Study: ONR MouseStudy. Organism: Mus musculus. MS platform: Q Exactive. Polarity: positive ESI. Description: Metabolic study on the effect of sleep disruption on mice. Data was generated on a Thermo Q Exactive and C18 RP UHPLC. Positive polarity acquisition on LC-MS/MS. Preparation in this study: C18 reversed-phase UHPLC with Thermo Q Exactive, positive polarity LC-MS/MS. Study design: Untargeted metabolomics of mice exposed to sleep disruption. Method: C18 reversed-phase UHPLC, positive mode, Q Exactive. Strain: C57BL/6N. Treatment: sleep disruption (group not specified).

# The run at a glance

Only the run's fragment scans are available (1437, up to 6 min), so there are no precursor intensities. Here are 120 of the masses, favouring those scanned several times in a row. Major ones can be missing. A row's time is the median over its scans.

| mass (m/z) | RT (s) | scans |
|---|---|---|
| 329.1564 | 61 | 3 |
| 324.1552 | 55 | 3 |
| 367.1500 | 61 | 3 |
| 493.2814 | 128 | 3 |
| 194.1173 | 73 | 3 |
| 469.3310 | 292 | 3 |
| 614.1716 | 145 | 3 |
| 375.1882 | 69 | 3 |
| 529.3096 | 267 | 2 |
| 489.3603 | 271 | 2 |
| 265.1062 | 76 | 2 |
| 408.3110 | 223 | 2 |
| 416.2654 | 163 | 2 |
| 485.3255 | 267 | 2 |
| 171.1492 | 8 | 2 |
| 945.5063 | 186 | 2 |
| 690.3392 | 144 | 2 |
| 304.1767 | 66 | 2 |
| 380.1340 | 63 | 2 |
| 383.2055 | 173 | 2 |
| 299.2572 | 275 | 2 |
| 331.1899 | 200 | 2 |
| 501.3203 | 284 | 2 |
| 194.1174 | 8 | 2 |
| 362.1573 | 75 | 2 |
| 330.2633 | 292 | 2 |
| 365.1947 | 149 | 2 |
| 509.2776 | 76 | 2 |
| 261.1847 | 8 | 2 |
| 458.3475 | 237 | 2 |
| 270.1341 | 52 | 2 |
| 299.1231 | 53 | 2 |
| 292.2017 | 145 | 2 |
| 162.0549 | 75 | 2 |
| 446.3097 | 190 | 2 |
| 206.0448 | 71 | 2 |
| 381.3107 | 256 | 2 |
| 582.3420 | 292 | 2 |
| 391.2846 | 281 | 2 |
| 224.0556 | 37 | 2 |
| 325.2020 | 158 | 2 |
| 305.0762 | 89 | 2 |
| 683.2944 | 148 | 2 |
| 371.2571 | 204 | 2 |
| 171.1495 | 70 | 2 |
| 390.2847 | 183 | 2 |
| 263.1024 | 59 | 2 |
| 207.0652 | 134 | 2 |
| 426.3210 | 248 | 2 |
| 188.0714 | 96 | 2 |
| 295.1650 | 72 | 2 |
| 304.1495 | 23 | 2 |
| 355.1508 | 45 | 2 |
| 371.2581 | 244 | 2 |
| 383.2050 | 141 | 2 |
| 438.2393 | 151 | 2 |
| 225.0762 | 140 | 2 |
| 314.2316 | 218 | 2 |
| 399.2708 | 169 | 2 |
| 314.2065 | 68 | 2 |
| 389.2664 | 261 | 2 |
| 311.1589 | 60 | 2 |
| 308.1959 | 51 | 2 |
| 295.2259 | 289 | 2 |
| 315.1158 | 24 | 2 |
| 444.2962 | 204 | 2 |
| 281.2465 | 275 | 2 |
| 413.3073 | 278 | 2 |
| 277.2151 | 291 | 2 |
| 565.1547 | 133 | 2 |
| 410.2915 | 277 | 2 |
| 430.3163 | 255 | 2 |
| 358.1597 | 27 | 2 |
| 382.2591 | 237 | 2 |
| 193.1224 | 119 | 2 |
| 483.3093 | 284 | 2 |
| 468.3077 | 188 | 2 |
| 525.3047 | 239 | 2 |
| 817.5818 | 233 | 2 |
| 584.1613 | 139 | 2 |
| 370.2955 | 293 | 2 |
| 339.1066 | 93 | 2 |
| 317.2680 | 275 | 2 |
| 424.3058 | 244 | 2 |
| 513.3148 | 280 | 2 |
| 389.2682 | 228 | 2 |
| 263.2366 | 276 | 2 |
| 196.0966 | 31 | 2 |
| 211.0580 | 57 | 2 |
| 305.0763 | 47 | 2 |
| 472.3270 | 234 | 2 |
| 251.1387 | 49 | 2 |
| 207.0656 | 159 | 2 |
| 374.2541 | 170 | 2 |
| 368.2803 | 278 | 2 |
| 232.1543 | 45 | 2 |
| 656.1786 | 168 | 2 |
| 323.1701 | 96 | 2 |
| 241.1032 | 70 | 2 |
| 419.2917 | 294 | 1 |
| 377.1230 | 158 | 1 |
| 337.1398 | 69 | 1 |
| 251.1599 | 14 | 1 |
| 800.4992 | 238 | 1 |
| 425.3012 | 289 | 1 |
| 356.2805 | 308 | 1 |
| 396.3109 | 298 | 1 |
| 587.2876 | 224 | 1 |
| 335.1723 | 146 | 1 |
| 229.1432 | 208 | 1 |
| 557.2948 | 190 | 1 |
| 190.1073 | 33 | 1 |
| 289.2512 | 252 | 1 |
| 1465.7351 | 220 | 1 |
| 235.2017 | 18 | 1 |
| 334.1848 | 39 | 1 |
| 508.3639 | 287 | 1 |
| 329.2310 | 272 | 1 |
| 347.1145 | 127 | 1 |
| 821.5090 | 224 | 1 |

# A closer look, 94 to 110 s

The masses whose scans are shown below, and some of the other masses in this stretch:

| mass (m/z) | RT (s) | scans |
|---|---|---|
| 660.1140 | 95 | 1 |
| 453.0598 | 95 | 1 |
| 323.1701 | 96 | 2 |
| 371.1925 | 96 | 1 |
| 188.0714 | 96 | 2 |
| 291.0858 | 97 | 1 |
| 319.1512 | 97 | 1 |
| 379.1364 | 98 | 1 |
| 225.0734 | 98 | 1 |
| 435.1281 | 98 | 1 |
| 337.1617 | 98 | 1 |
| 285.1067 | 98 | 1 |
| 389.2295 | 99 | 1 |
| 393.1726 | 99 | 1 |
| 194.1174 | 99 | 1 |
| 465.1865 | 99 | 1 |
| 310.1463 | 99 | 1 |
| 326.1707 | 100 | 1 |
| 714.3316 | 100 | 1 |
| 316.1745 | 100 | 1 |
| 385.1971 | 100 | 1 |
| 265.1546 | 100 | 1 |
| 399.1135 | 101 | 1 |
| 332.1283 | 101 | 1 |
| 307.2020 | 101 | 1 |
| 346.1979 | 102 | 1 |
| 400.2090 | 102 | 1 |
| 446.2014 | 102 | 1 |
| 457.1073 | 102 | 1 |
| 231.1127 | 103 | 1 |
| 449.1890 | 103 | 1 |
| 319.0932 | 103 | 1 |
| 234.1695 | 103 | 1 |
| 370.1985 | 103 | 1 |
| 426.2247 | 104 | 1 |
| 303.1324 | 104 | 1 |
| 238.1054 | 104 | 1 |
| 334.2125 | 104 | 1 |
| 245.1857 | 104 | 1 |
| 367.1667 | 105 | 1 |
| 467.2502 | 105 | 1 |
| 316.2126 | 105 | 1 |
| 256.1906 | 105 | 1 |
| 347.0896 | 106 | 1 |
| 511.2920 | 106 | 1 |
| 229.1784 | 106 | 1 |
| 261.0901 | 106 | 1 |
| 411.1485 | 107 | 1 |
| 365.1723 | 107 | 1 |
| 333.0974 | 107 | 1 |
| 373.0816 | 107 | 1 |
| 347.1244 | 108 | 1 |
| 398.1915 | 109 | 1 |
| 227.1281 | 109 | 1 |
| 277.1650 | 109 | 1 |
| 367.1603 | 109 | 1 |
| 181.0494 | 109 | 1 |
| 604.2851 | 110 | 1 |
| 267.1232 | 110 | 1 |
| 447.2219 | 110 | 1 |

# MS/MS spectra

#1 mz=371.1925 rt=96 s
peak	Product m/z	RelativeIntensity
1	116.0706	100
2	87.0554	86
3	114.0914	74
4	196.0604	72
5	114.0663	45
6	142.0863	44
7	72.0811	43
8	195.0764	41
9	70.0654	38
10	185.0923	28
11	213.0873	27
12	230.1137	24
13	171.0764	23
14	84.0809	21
C16H27N4O6+; most likely C16H26N4O6 as [M+H]+. No structure assigned.
Ranked candidates for C16H26N4O6 [M+H]+: CC(=O)NC(C(=O)NC(CC(N)=O)C(=O)N1CCCC1C(=O)O)C(C)C (in silico) 0.10 | not listed 0.90
Peak assignments: 230.1137 C9H16N3O4+ | 213.0873 C9H13N2O4+ | 196.0604 C9H10NO4+ | 195.0764 C9H11N2O3+ | 185.0923 C8H13N2O3+ | 171.0764 C7H11N2O3+ | 142.0863 C7H12NO2+ | 116.0706 C5H10NO2+ | 114.0914 C6H12NO+ | 114.0663 C4H8N3O+ | 87.0554 C3H7N2O+ | 84.0809 C5H10N+ | 72.0811 C4H10N+ | 70.0654 C4H8N+

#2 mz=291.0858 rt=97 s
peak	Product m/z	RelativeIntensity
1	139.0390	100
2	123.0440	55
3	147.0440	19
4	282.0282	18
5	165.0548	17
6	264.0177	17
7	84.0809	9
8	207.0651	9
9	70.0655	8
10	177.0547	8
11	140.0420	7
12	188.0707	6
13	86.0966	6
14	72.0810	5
Level 3: C15H14O6 | [M+H]+ | epicatechin or isomer | Oc1cc(O)c2c(c1)OC(c1ccc(O)c(O)c1)C(O)C2 Alternative with the same formula: 3`,4,4`,5,7-Pentahydroxyflavan (Oc1cc(O)c2c(c1)OC(c1ccc(O)c(O)c1)CC2O). Belongs to Phenylpropanoids and polyketides / Flavonoids.
Peak assignments: 207.0651 C11H11O4+ (C4H4O2 lost) | 177.0547 C10H9O3+ | 165.0548 C9H9O3+ | 147.0440 C9H7O2+ | 139.0390 C7H7O3+ | 123.0440 C7H7O2+

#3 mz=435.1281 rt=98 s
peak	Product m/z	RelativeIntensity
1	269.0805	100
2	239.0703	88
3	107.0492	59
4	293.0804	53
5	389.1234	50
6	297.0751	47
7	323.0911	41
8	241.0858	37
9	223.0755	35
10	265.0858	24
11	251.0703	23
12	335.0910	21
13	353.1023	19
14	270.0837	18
C21H23O10+; most likely C21H22O10 as [M+H]+. No structure assigned.
Ranked candidates for C21H22O10 [M+H]+: O=C1c2ccc(O)c(C3OC(CO)C(O)C(O)C3O)c2OC1(O)Cc1ccc(O)cc1 0.24 | not listed 0.76
Peak assignments: 389.1234 C20H21O8+ (CH2O2 lost) | 353.1023 C20H17O6+ | 335.0910 C20H15O5+ | 323.0911 C19H15O5+ | 297.0751 C17H13O5+ | 293.0804 C18H13O4+ | 269.0805 C16H13O4+ | 265.0858 C17H13O3+ | 251.0703 C16H11O3+ | 241.0858 C15H13O3+ | 239.0703 C15H11O3+ | 223.0755 C15H11O2+ | 107.0492 C7H7O+

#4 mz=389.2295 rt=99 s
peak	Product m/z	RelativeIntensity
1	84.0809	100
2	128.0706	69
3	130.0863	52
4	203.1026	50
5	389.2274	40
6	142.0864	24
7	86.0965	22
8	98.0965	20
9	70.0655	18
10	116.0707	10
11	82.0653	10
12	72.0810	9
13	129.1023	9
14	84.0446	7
C18H33N2O7+; most likely C18H32N2O7 as [M+H]+. No structure assigned. Likely class: Carboxylic acids and derivatives.
Peak assignments: 389.2274 C18H33N2O7+ precursor | 203.1026 C8H15N2O4+ | 142.0864 C7H12NO2+ | 130.0863 C6H12NO2+ | 129.1023 C6H13N2O+ | 128.0706 C6H10NO2+ | 116.0707 C5H10NO2+ | 98.0965 C6H12N+ | 86.0965 C5H12N+ | 84.0809 C5H10N+ | 84.0446 C4H6NO+ | 82.0653 C5H8N+ | 72.0810 C4H10N+ | 70.0655 C4H8N+

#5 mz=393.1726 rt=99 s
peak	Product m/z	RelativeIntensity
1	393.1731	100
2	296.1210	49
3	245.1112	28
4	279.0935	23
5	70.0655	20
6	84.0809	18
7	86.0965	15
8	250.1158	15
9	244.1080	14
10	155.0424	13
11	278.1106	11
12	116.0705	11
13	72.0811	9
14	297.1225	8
Comes out with scan 1, and the two masses fit one molecule, C16H26N4O6, as [M+H]+ there and [M+Na]+ here. So this ion is probably C16H26N4NaO6+.
Peak assignments: 393.1731 C16H26N4NaO6+ precursor | 296.1210 C11H19N3NaO5+ (C5H7NO lost) | 278.1106 C11H17N3NaO4+ | 250.1158 C10H17N3NaO3+ | 245.1112 C8H18N2NaO5+ | 244.1080 C13H14N3O2+ | 155.0424 C4H8N2NaO3+ | 116.0705 C5H10NO2+ | 86.0965 C5H12N+ | 84.0809 C5H10N+ | 72.0811 C4H10N+ | 70.0655 C4H8N+

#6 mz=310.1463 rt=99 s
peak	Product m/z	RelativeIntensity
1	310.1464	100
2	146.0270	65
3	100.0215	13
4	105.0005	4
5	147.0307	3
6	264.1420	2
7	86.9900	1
Ion C16H24NO3S+; neutral C16H23NO3S, RDBE 6; structure open.
Peak assignments: 310.1464 C16H24NO3S+ precursor | 146.0270 C5H8NO2S+ | 105.0005 C3H5O2S+ | 100.0215 C4H6NS+

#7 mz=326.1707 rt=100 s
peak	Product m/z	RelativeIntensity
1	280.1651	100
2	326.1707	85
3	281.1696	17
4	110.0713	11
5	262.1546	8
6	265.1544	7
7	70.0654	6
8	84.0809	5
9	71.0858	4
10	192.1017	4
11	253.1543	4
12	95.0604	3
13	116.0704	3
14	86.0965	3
C15H24N3O5+; most likely C15H23N3O5 as [M+H]+. No structure assigned.
Ranked candidates for C15H23N3O5 [M+H]+: O=C(O)CCCCCCCC(=O)NC(Cc1cnc[nH]1)C(=O)O (in silico) 0.20 | not listed 0.80
Peak assignments: 326.1707 C15H24N3O5+ precursor | 280.1651 C14H22N3O3+ (CH2O2 lost) | 265.1544 C14H21N2O3+ (CH3NO2 lost) | 262.1546 C14H20N3O2+ (CH2O2 + H2O lost) | 110.0713 C5H8N3+ | 84.0809 C5H10N+ | 70.0654 C4H8N+

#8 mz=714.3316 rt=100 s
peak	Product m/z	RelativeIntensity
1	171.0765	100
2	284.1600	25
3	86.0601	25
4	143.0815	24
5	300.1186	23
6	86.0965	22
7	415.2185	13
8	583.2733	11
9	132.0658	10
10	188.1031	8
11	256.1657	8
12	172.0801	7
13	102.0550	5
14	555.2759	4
Small ions: 171.0765 C7H11N2O3+, 143.0815 C6H11N2O2+, 132.0658 C5H10NO3+, 102.0550 C4H8NO2+, 86.0965 C5H12N+, 86.0601 C4H8NO+. Often a marker: 86.0965 (leucine or isoleucine immonium); isomers are possible.

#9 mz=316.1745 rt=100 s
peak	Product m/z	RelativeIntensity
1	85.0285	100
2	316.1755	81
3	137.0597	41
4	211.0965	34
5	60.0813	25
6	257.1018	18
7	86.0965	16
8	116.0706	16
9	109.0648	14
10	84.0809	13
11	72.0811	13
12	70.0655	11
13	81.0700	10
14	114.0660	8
[M+H]+ of CAR 8:2;O2, C15H25NO6 (rule-based lipid annotation).
Peak assignments: 316.1755 C15H26NO6+ precursor | 257.1018 C12H17O6+ (C3H9N lost) | 211.0965 C11H15O4+ | 137.0597 C8H9O2+ | 116.0706 C5H10NO2+ | 109.0648 C7H9O+ | 86.0965 C5H12N+ | 85.0285 C4H5O2+ | 84.0809 C5H10N+ | 81.0700 C6H9+ | 72.0811 C4H10N+ | 70.0655 C4H8N+ | 60.0813 C3H10N+

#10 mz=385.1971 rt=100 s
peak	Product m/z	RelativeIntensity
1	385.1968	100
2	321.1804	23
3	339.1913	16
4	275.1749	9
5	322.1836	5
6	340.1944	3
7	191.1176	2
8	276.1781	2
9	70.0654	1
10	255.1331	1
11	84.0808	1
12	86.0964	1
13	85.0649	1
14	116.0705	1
Neutral losses: CH2O2 to 339.1913, CH2O2 + H2O to 321.1804. Tentative formulas, best first: C18H29N2O7+ 0.84. If right, neutral C18H28N2O7, [M+H]+. If C18H29N2O7+: peaks explained: 339.1913 C17H27N2O5+, 321.1804 C17H25N2O4+, 275.1749 C16H23N2O2+, 255.1331 C12H19N2O4+, 191.1176 C11H15N2O+, 86.0964 C5H12N+, 84.0808 C5H10N+, 70.0654 C4H8N+.

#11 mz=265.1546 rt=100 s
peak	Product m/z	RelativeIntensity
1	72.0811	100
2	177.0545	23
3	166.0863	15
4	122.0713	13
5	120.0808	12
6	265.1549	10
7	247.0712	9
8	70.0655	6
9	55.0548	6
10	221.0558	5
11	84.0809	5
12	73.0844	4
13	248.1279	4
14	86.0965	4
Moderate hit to Valylphenylalanine, CC(C)C(N)C(=O)NC(Cc1ccccc1)C(=O)O; C14H20N2O3 as [M+H]+. The formula is firmer than the structure. Class: Carboxylic acids and derivatives.
Peak assignments: 265.1549 C14H21N2O3+ precursor | 166.0863 C9H12NO2+ (C5H9NO lost) | 120.0808 C8H10N+ | 86.0965 C5H12N+ | 84.0809 C5H10N+ | 72.0811 C4H10N+ | 70.0655 C4H8N+ | 55.0548 C4H7+

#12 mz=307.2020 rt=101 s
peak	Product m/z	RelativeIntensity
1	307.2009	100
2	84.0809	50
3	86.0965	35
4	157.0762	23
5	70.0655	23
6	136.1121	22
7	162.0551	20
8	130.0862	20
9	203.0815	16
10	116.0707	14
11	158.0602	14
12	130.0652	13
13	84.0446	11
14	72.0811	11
Ion formula C17H27N2O3+; adduct and structure open.
Ranked candidates for C17H26N2O3 [M+H]+: CC(=O)NC(CCCCNCCCc1ccccc1)C(=O)O (in silico) 0.09 | 2-amino-6-[4-(4-methylphenyl)butanoylamino]hexanoic acid, Cc1ccc(CCCC(=O)NCCCCC(N)C(=O)O)cc1 0.04 | not listed 0.87
Peak assignments: 307.2009 C17H27N2O3+ precursor | 162.0551 C9H8NO2+ | 158.0602 C10H8NO+ | 157.0762 C10H9N2+ | 136.1121 C9H14N+ | 130.0862 C6H12NO2+ | 130.0652 C9H8N+ | 116.0707 C5H10NO2+ | 86.0965 C5H12N+ | 84.0809 C5H10N+ | 84.0446 C4H6NO+ | 72.0811 C4H10N+ | 70.0655 C4H8N+

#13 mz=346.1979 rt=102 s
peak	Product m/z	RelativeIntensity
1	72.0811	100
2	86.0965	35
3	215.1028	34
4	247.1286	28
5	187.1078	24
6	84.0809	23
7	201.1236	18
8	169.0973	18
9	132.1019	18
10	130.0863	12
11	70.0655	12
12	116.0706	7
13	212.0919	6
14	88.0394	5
C15H28N3O6+; most likely C15H27N3O6 as [M+H]+. No structure assigned. Likely class: Polypeptides.
Ranked candidates for C15H27N3O6 [M+H]+: Val-Asp-Ile, CCC(C)C(NC(=O)C(CC(=O)O)NC(=O)C(N)C(C)C)C(=O)O 0.09 | Val-Asp-Leu, CC(C)CC(NC(=O)C(CC(=O)O)NC(=O)C(N)C(C)C)C(=O)O 0.07 | not listed 0.84
Peak assignments: 247.1286 C10H19N2O5+ (C5H9NO lost) | 215.1028 C9H15N2O4+ | 212.0919 C10H14NO4+ | 201.1236 C9H17N2O3+ | 187.1078 C8H15N2O3+ | 169.0973 C8H13N2O2+ | 132.1019 C6H14NO2+ | 130.0863 C6H12NO2+ | 116.0706 C5H10NO2+ | 88.0394 C3H6NO2+ | 86.0965 C5H12N+ | 84.0809 C5H10N+ | 72.0811 C4H10N+ | 70.0655 C4H8N+

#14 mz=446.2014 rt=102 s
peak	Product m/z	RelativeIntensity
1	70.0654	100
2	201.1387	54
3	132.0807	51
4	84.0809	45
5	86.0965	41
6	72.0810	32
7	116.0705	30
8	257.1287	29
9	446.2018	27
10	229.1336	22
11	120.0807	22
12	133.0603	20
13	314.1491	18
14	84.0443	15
C21H28N5O6+; most likely C21H27N5O6 as [M+H]+. No structure assigned. Likely class: Carboxylic acids and derivatives.
Peak assignments: 446.2018 C21H28N5O6+ precursor | 314.1491 C17H20N3O3+ | 257.1287 C15H17N2O2+ | 229.1336 C14H17N2O+ | 201.1387 C13H17N2+ | 133.0603 C4H9N2O3+ | 132.0807 C9H10N+ | 120.0807 C8H10N+ | 116.0705 C5H10NO2+ | 86.0965 C5H12N+ | 84.0809 C5H10N+ | 84.0443 C4H6NO+ | 72.0810 C4H10N+ | 70.0654 C4H8N+

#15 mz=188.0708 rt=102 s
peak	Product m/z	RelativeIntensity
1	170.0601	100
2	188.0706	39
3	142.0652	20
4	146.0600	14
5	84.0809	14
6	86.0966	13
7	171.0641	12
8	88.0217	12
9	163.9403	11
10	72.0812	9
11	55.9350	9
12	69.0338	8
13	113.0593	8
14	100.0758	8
Ion formula C11H10NO2+; adduct and structure open. Possibly formed in the source.
Peak assignments: 188.0706 C11H10NO2+ precursor | 170.0601 C11H8NO+ (H2O lost) | 146.0600 C9H8NO+ (C2H2O lost) | 142.0652 C10H8N+ (CH2O2 lost) | 69.0338 C4H5O+

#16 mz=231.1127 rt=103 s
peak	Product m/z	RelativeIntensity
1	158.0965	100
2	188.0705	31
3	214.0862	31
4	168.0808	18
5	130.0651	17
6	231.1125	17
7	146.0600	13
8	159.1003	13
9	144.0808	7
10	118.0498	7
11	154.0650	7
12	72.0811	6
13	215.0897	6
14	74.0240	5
C13H14N2O2, seen as [M+H]+. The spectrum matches Tetrahydroharman-3-carboxylic acid, c12c([nH]c3ccccc13)C(C)NC(C(=O)O)C2 (MSI level 2).
Peak assignments: 231.1125 C13H15N2O2+ precursor | 214.0862 C13H12NO2+ (NH3 lost) | 188.0705 C11H10NO2+ (C2H5N lost) | 168.0808 C12H10N+ (CH5NO2 lost) | 158.0965 C11H12N+ (C2H3NO2 lost) | 154.0650 C11H8N+ (C2H7NO2 lost) | 146.0600 C9H8NO+ (C4H7NO lost) | 144.0808 C10H10N+ (C3H5NO2 lost) | 130.0651 C9H8N+ indolylmethyl (quinolinium) | 74.0240 C2H4NO2+

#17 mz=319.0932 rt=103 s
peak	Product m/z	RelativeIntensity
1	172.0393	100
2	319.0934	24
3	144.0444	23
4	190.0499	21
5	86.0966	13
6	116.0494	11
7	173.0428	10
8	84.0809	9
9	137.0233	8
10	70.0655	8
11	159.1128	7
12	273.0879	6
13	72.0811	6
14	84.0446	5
C15H15N2O6+; most likely C15H14N2O6 as [M+H]+. No structure assigned. Likely class: Carboxylic acids and derivatives.
Ranked candidates for C15H14N2O6 [M+H]+: N#CC(=Cc1ccc(O)cc1)C(=O)NC(CCC(=O)O)C(=O)O (in silico) 0.12 | O=C(O)CCC(NC(=O)c1cc(=O)[nH]c2ccccc12)C(=O)O (in silico) 0.07 | not listed 0.81
Peak assignments: 319.0934 C15H15N2O6+ precursor | 273.0879 C14H13N2O4+ (CH2O2 lost) | 190.0499 C10H8NO3+ | 172.0393 C10H6NO2+ | 144.0444 C9H6NO+ | 137.0233 C7H5O3+ | 116.0494 C8H6N+ | 84.0809 C5H10N+ | 84.0446 C4H6NO+ | 70.0655 C4H8N+

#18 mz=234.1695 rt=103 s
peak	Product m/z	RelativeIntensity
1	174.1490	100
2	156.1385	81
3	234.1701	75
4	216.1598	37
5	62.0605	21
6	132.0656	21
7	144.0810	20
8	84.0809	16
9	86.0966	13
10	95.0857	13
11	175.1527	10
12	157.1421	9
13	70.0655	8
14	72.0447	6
C11H24NO4+; most likely C11H23NO4 as [M+H]+. No structure assigned.
Ranked candidates for C11H23NO4 [M+H]+: CCCCCC(O)C(CC(=O)O)NCCO (in silico) 0.11 | not listed 0.89
Peak assignments: 234.1701 C11H24NO4+ precursor | 216.1598 C11H22NO3+ (H2O lost) | 174.1490 C9H20NO2+ (C2H4O2 lost) | 156.1385 C9H18NO+ (C2H6O3 lost) | 132.0656 C5H10NO3+ | 95.0857 C7H11+ | 86.0966 C5H12N+ | 84.0809 C5H10N+ | 72.0447 C3H6NO+ | 70.0655 C4H8N+ | 62.0605 C2H8NO+

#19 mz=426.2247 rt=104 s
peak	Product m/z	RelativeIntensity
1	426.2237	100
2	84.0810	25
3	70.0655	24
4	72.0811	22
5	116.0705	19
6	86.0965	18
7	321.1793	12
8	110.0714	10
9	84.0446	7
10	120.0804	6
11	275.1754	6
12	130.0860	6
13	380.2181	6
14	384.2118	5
C20H32N3O7+; most likely C20H31N3O7 as [M+H]+. No structure assigned.
Peak assignments: 426.2237 C20H32N3O7+ precursor | 384.2118 C18H30N3O6+ (C2H2O lost) | 380.2181 C19H30N3O5+ (CH2O2 lost) | 321.1793 C17H25N2O4+ | 275.1754 C16H23N2O2+ | 130.0860 C6H12NO2+ | 120.0804 C8H10N+ | 116.0705 C5H10NO2+ | 110.0714 C5H8N3+ | 86.0965 C5H12N+ | 84.0810 C5H10N+ | 84.0446 C4H6NO+ | 72.0811 C4H10N+ | 70.0655 C4H8N+

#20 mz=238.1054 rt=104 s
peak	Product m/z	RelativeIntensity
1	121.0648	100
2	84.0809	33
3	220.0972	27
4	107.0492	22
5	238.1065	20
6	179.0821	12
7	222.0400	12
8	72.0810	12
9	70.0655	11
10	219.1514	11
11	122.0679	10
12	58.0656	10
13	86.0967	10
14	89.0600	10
Small ions: 89.0600 C4H9O2+, 86.0967 C5H12N+, 84.0809 C5H10N+, 72.0810 C4H10N+, 70.0655 C4H8N+, 58.0656 C3H8N+. Often a marker: 84.0809 (lysine or pipecolate immonium); isomers are possible.

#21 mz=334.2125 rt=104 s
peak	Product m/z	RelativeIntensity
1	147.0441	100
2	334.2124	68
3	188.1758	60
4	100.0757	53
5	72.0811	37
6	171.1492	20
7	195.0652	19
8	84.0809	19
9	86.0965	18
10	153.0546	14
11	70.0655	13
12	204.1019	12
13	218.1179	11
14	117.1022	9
C18H28N3O3+; most likely C18H27N3O3 as [M+H]+. No structure assigned. Likely class: Cinnamic acids and derivatives.
Ranked candidates for C18H27N3O3 [M+H]+: CC(=O)NCCCNCCCCNC(=O)C=Cc1ccc(O)cc1 (in silico) 0.19 | not listed 0.81
Peak assignments: 334.2124 C18H28N3O3+ precursor | 218.1179 C13H16NO2+ | 204.1019 C12H14NO2+ | 188.1758 C9H22N3O+ | 171.1492 C9H19N2O+ | 153.0546 C8H9O3+ | 147.0441 C9H7O2+ | 117.1022 C5H13N2O+ | 100.0757 C5H10NO+ | 86.0965 C5H12N+ | 84.0809 C5H10N+ | 72.0811 C4H10N+ | 70.0655 C4H8N+

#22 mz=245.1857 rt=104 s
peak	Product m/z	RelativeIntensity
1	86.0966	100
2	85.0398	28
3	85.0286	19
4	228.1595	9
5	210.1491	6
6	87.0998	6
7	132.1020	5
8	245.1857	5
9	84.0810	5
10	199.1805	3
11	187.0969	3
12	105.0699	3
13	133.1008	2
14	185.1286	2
C12H25N2O3+; most likely C12H24N2O3 as [M+H]+. No structure assigned.
Ranked candidates for C12H24N2O3 [M+H]+: H-Leu-Ile-OH, CCC(C)C(NC(=O)C(N)CC(C)C)C(=O)O 0.07 | Leucylleucine, CC(C)CC(N)C(=O)NC(CC(C)C)C(=O)O 0.05 | not listed 0.88
Peak assignments: 245.1857 C12H25N2O3+ precursor | 228.1595 C12H22NO3+ (NH3 lost) | 210.1491 C12H20NO2+ (H2O + NH3 lost) | 132.1020 C6H14NO2+ | 86.0966 C5H12N+ | 85.0398 C3H5N2O+ | 85.0286 C4H5O2+ | 84.0810 C5H10N+

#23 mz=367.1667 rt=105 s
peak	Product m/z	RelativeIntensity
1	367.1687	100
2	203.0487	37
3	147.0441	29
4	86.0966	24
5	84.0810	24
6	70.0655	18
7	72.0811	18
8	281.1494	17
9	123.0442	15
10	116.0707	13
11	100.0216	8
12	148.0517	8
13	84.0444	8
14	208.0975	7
Small ions: 116.0707 C5H10NO2+, 86.0966 C5H12N+, 84.0810 C5H10N+, 84.0444 C4H6NO+, 72.0811 C4H10N+, 70.0655 C4H8N+. Often a marker: 86.0966 (leucine or isoleucine immonium), 84.0810 (lysine or pipecolate immonium), 84.0444 (glutamate or glutamine fragment); isomers are possible. Tentative formulas, best first: C21H23N2O4+ 0.12.

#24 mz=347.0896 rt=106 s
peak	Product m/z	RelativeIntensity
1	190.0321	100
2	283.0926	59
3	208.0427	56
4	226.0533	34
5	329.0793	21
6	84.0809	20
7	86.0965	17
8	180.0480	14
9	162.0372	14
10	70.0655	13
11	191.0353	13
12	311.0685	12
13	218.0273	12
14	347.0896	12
C13H19N2O7S+; most likely C13H18N2O7S as [M+H]+. No structure assigned.
Peak assignments: 347.0896 C13H19N2O7S+ precursor | 329.0793 C13H17N2O6S+ (H2O lost) | 311.0685 C13H15N2O5S+ (2 H2O lost) | 283.0926 C12H15N2O6+ (CH4OS lost) | 226.0533 C10H12NO3S+ | 218.0273 C11H8NO2S+ | 208.0427 C10H10NO2S+ | 190.0321 C10H8NOS+ | 180.0480 C9H10NOS+ | 162.0372 C9H8NS+ | 86.0965 C5H12N+ | 84.0809 C5H10N+ | 70.0655 C4H8N+

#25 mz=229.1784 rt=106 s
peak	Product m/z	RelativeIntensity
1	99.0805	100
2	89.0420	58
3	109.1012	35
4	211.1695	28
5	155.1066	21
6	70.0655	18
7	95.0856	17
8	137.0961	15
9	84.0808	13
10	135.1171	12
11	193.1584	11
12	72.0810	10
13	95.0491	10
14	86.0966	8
Neutral losses: 2 H2O to 193.1584. Small ions: 109.1012 C8H13+, 95.0856 C7H11+.

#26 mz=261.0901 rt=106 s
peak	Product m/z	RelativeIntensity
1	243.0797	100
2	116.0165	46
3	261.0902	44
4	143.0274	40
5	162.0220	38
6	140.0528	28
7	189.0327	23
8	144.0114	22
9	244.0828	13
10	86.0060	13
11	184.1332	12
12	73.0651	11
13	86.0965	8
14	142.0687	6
C10H17N2O4S+; most likely C10H16N2O4S as [M+H]+. No structure assigned. Likely class: Carboxylic acids and derivatives.
Peak assignments: 261.0902 C10H17N2O4S+ precursor | 243.0797 C10H15N2O3S+ (H2O lost) | 189.0327 C6H9N2O3S+ (C4H8O lost) | 162.0220 C5H8NO3S+ (C5H9NO lost) | 144.0114 C5H6NO2S+ | 143.0274 C5H7N2OS+ | 142.0687 C7H12NS+ | 140.0528 C7H10NS+ | 116.0165 C4H6NOS+ | 86.0965 C5H12N+ | 86.0060 C3H4NS+ | 73.0651 C4H9O+

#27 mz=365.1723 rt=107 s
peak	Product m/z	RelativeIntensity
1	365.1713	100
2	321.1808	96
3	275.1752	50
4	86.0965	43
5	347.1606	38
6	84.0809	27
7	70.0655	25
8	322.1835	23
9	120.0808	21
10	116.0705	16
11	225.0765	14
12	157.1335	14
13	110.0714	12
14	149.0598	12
Neutral losses: H2O to 347.1606. Small ions: 120.0808 C8H10N+, 116.0705 C5H10NO2+, 86.0965 C5H12N+, 84.0809 C5H10N+, 70.0655 C4H8N+. Often a marker: 120.0808 (phenylalanine immonium), 86.0965 (leucine or isoleucine immonium), 84.0809 (lysine or pipecolate immonium); isomers are possible. Tentative formulas, best first: C18H25N2O6+ 0.25.

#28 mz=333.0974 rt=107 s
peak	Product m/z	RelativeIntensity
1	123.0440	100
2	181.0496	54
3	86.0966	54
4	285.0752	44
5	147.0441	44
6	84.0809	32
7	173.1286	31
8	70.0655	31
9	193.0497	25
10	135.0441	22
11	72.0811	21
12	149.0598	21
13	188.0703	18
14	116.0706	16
Small ions: 116.0706 C5H10NO2+, 86.0966 C5H12N+, 84.0809 C5H10N+, 72.0811 C4H10N+, 70.0655 C4H8N+. Often a marker: 86.0966 (leucine or isoleucine immonium), 84.0809 (lysine or pipecolate immonium), 70.0655 (proline immonium); isomers are possible.

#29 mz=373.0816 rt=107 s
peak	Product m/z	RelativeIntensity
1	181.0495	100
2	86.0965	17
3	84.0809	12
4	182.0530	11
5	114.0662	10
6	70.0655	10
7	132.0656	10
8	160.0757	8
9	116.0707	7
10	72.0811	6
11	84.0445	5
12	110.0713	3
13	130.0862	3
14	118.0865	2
Reads as metal adduct ion.

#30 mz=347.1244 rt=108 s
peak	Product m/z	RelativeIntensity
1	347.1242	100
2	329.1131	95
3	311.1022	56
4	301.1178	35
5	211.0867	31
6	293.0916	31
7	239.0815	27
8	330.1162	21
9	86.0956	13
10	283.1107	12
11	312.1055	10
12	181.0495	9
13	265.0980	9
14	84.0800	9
C17H19N2O6+; most likely C17H18N2O6 as [M+H]+. No structure assigned.
Ranked candidates for C17H18N2O6 [M+H]+: O=C(O)c1cc2c([nH]c3ccccc32)c(C(O)CC(O)C(O)CO)n1 (in silico) 0.13 | O=C(O)C(O)CC(O)C(O)C(O)c1nccc2c1[nH]c1ccccc12 (in silico) 0.04 | not listed 0.83
Peak assignments: 347.1242 C17H19N2O6+ precursor | 329.1131 C17H17N2O5+ (H2O lost) | 311.1022 C17H15N2O4+ (2 H2O lost) | 301.1178 C16H17N2O4+ (CH2O2 lost) | 293.0916 C17H13N2O3+ (3 H2O lost) | 265.0980 C16H13N2O2+ | 239.0815 C14H11N2O2+ | 211.0867 C13H11N2O+ | 181.0495 C9H9O4+ | 86.0956 C5H12N+ | 84.0800 C5H10N+

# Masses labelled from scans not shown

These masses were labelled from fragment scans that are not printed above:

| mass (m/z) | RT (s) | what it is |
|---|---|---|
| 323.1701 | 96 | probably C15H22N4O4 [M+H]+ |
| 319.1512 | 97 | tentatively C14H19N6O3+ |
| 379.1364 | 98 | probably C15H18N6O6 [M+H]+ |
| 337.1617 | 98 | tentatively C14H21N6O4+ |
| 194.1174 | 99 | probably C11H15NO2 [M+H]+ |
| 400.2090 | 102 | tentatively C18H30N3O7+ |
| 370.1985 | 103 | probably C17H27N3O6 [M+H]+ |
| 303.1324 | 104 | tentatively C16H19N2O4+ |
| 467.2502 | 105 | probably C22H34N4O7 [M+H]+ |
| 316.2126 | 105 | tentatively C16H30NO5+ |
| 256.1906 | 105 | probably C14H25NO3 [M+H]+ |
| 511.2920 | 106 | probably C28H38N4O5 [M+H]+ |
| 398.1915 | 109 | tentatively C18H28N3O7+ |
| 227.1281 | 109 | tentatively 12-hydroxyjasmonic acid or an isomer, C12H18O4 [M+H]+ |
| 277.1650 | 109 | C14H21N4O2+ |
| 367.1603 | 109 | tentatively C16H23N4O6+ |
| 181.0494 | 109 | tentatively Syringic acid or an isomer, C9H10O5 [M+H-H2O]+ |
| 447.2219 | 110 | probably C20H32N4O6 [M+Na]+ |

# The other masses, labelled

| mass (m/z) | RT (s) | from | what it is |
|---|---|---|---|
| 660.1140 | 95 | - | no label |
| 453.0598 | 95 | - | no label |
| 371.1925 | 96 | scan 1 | probably C16H26N4O6 [M+H]+ |
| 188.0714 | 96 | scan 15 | C11H10NO2+ |
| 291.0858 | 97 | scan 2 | tentatively epicatechin or an isomer, C15H14O6 [M+H]+ |
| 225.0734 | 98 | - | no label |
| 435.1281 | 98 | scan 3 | probably C21H22O10 [M+H]+ |
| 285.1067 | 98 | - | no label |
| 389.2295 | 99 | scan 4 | probably C18H32N2O7 [M+H]+ |
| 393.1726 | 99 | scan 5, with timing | probably [M+Na]+ of the molecule that gives 371.1925 (C16H26N4O6) |
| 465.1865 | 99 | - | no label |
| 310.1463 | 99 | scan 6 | C16H24NO3S+ |
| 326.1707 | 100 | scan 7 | probably C15H23N3O5 [M+H]+ |
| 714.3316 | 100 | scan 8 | no label |
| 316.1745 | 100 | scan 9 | CAR 8:2;O2, C15H25NO6 [M+H]+ |
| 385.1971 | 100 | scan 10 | no label |
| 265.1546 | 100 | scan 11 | tentatively Valylphenylalanine or an isomer, C14H20N2O3 [M+H]+ |
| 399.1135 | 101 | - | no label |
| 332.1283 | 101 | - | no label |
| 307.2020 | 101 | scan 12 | C17H27N2O3+ |
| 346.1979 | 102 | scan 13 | probably C15H27N3O6 [M+H]+ |
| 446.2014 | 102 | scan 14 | probably C21H27N5O6 [M+H]+ |
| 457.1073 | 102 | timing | probably [M+Na]+ of the molecule that gives 435.1281 (C21H22O10) |
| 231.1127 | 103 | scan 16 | putatively Tetrahydroharman-3-carboxylic acid, C13H14N2O2 [M+H]+ |
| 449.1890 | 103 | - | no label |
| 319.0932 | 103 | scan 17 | probably C15H14N2O6 [M+H]+ |
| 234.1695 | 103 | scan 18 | probably C11H23NO4 [M+H]+ |
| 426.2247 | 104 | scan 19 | probably C20H31N3O7 [M+H]+ |
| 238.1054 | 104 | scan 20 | no label |
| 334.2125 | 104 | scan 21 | probably C18H27N3O3 [M+H]+ |
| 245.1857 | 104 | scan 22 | probably C12H24N2O3 [M+H]+ |
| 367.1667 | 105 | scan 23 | no label |
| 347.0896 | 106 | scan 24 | probably C13H18N2O7S [M+H]+ |
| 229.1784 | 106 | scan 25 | no label |
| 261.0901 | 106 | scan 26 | probably C10H16N2O4S [M+H]+ |
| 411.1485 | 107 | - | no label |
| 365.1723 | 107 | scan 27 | no label |
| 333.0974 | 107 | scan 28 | no label |
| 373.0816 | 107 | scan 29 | probably a metal adduct ion |
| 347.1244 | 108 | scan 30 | probably C17H18N2O6 [M+H]+ |
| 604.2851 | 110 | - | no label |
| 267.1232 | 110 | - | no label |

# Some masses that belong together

- At 96 s, 2 masses probably come from one molecule, C16H26N4O6: 371.1925 [M+H]+ and 393.1726 [M+Na]+.
- At 98 s, 2 masses probably come from one molecule, C21H22O10: 435.1281 [M+H]+ and 457.1073 [M+Na]+.